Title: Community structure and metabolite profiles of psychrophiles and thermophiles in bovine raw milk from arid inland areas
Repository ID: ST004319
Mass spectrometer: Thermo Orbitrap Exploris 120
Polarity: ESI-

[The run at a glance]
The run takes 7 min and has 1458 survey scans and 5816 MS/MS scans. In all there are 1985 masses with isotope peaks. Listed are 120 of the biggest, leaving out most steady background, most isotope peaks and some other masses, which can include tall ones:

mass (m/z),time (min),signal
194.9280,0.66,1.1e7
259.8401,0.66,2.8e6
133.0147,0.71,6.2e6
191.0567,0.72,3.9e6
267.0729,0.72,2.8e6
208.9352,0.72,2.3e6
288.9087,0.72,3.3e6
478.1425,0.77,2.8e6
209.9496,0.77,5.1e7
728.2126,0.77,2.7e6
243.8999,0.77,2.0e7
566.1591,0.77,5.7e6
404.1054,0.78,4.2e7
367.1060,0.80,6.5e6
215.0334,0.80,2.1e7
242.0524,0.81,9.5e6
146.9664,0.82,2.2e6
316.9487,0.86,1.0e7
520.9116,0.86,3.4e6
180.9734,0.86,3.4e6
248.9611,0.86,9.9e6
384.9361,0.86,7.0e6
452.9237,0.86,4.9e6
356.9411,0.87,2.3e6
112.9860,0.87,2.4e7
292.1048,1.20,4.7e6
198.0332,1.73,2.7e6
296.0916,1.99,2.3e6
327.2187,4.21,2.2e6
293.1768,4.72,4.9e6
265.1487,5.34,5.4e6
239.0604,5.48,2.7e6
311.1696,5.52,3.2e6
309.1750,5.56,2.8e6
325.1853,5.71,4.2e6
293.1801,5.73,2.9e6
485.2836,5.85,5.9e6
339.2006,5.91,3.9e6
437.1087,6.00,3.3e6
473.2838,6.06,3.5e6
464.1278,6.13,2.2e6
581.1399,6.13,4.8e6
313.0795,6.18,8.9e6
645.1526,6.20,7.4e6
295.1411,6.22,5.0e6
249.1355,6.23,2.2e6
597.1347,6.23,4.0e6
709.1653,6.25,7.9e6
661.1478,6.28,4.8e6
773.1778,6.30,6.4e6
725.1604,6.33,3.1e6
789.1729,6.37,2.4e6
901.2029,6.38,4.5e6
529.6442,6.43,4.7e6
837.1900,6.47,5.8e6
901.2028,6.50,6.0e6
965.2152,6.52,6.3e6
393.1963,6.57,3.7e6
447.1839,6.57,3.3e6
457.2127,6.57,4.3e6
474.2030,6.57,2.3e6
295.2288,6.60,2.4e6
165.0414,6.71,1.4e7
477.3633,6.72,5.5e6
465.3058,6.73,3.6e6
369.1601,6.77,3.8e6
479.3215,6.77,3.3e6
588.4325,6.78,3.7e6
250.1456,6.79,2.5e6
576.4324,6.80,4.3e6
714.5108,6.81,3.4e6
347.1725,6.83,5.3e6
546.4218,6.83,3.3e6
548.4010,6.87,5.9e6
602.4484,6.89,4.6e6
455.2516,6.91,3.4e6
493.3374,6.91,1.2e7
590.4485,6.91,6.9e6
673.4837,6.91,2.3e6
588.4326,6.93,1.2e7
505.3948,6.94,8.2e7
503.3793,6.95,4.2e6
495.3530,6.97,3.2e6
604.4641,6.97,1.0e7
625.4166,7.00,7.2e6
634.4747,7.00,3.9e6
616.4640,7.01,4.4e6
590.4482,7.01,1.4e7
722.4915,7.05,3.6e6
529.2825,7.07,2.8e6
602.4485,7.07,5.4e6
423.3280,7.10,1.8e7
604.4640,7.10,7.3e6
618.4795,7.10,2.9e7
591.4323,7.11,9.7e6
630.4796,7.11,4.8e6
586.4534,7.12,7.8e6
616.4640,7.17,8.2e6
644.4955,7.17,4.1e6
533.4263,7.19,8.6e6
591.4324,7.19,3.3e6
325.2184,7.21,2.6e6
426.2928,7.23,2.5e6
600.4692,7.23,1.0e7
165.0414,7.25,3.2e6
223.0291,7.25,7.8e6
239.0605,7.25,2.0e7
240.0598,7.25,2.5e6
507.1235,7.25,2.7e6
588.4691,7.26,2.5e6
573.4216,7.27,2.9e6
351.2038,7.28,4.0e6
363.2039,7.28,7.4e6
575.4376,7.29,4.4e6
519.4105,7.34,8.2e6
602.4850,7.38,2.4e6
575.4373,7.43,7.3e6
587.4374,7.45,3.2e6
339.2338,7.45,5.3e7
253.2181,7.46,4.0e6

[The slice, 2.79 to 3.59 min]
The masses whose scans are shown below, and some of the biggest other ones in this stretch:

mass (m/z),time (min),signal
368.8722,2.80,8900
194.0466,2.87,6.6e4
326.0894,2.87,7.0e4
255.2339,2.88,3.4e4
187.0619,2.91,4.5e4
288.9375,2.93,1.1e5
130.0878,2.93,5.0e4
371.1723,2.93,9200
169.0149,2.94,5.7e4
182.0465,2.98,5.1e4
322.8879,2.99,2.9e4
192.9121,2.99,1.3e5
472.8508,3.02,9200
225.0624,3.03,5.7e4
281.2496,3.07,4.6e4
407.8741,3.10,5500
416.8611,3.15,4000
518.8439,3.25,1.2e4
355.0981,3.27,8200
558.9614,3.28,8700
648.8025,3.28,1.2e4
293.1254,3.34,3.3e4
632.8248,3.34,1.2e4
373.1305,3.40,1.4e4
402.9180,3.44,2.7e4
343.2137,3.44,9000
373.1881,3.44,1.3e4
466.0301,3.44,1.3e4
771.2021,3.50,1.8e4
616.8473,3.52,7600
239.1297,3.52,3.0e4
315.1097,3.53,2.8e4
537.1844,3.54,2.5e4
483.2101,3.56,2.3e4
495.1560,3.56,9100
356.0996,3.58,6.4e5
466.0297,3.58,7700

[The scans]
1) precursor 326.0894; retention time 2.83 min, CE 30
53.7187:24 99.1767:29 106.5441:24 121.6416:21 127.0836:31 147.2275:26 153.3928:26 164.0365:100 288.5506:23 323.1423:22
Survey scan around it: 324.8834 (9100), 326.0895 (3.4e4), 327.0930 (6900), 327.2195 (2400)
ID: Likely formula C14H17NO8 ([M-H]-, ion C14H16NO8-). Much of the strong signal is not assigned to this ion.

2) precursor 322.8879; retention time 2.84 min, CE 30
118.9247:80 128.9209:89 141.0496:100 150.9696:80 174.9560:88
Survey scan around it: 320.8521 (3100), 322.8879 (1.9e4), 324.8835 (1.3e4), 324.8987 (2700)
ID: Likely inorganic or metal-containing ion. Estimated probability 0.65.

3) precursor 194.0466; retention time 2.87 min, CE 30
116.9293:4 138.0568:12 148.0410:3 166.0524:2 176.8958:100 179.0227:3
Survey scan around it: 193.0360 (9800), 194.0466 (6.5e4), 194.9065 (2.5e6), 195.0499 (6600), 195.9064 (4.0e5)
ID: Ion formula probably C9H8NO4-. This scan alone may not settle the call. Much of the strong signal is not assigned to this ion.

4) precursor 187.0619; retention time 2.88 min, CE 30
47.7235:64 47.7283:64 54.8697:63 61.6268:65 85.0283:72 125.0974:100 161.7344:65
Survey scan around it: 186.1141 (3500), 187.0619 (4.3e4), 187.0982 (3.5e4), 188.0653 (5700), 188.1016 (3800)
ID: Ion formula probably C8H11O5-. This scan alone may not settle the call. Much of the strong signal is not assigned to this ion.

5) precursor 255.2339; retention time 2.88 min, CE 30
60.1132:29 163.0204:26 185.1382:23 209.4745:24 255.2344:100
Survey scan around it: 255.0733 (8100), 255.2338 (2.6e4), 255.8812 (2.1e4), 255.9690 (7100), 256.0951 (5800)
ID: Ion formula probably C16H31O2-. This scan alone may not settle the call. Much of the strong signal is not assigned to this ion. The spectrum may be mixed.

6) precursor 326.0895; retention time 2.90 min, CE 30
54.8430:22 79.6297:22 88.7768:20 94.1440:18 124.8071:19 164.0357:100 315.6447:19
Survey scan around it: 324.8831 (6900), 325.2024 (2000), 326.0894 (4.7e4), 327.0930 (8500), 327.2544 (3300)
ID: Ion formula probably C14H16NO8-. This scan alone may not settle the call. Much of the strong signal is not assigned to this ion.

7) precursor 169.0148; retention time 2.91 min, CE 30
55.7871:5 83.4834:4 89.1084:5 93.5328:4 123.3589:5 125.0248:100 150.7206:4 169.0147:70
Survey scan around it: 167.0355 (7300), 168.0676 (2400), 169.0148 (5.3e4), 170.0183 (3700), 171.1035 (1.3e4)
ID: Composition C7H5O5-; not identified further. This scan alone may not settle the call. Estimated probability 0.98.
Fragment ions: 125.0248 = C6H5O3- (CO2 lost); 169.0147 = C7H5O5- precursor

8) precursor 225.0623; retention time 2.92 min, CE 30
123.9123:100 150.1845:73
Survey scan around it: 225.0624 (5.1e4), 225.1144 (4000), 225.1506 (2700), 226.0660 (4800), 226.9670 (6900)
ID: Composition C7H13O8-; not identified further. This scan alone may not settle the call. Much of the strong signal is not assigned to this ion.

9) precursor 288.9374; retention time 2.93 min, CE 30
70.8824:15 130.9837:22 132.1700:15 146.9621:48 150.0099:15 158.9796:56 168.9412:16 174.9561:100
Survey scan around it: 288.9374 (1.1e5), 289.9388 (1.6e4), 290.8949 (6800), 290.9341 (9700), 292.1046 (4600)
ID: Likely inorganic or metal-containing ion. Estimated probability 0.80.

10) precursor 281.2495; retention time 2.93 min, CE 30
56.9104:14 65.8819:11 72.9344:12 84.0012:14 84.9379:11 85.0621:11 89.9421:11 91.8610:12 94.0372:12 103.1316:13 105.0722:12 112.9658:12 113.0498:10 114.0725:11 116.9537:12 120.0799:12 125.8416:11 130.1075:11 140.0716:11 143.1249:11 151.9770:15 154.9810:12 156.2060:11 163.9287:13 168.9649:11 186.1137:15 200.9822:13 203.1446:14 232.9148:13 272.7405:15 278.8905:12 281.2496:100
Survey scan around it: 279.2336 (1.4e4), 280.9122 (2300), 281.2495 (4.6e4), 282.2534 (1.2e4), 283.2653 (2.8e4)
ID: Ion formula probably C18H33O2-. Much of the strong signal is not assigned to this ion.

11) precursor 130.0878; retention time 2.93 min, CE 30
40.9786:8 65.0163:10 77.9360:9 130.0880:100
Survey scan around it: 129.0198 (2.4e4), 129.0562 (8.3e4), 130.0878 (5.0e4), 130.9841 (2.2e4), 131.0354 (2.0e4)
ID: Composition C6H12NO2-; not identified further.

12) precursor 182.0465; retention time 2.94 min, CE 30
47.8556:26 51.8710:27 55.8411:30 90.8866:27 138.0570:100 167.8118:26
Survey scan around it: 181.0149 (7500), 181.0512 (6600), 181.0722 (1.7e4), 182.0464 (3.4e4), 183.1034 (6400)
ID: Likely formula C8H9NO4 ([M-H]-, ion C8H8NO4-). Much of the strong signal is not assigned to this ion.

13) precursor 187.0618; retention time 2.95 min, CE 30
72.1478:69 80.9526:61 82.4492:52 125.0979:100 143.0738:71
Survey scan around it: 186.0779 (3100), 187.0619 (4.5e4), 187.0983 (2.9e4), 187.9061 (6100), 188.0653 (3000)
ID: Likely formula C8H12O5 ([M-H]-, ion C8H11O5-). Much of the strong signal is not assigned to this ion.

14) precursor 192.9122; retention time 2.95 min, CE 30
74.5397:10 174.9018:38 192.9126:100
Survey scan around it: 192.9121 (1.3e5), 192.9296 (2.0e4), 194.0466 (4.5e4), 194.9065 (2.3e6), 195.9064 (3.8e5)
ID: Likely inorganic or metal-containing ion. This scan alone may not settle the call. Estimated probability 0.78.

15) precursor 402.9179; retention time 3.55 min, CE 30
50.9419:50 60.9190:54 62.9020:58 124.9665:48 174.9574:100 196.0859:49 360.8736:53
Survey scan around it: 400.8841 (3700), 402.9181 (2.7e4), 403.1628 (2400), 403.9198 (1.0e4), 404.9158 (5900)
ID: Likely inorganic or metal-containing ion. Estimated probability 0.65.

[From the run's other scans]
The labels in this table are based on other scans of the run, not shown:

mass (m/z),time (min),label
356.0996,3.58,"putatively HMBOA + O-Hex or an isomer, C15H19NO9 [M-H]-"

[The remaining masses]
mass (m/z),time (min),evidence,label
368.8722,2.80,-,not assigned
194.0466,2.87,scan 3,tentatively C9H8NO4- (the spectrum may be mixed)
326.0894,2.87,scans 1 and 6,probably C14H17NO8 [M-H]- (the spectrum may be mixed)
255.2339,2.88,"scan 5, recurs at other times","tentatively C16H31O2- (the spectrum may be mixed) (perhaps background, or a peak's tail)"
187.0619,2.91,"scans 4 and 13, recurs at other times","probably C8H12O5 [M-H]- (the spectrum may be mixed) (perhaps background, or a peak's tail)"
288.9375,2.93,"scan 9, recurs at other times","probably an inorganic or metal-containing ion (perhaps background, or a peak's tail)"
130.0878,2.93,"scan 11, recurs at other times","probably C6H12NO2- (perhaps background, or a peak's tail)"
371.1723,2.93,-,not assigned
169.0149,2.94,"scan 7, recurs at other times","probably C7H5O5- (perhaps background, or a peak's tail)"
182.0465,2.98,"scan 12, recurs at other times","probably C8H9NO4 [M-H]- (the spectrum may be mixed) (perhaps background, or a peak's tail)"
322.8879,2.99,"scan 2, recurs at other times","probably an inorganic or metal-containing ion (perhaps background, or a peak's tail)"
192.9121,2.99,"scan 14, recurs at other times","probably an inorganic or metal-containing ion (perhaps background, or a peak's tail)"
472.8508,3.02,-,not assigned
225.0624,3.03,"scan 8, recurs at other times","probably C7H13O8- (the spectrum may be mixed) (perhaps background, or a peak's tail)"
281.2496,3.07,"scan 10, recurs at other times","tentatively C18H33O2- (the spectrum may be mixed) (perhaps background, or a peak's tail)"
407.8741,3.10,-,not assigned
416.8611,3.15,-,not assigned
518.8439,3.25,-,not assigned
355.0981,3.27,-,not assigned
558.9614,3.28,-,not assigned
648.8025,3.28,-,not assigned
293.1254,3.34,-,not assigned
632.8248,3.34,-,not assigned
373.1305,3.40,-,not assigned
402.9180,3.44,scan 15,probably an inorganic or metal-containing ion
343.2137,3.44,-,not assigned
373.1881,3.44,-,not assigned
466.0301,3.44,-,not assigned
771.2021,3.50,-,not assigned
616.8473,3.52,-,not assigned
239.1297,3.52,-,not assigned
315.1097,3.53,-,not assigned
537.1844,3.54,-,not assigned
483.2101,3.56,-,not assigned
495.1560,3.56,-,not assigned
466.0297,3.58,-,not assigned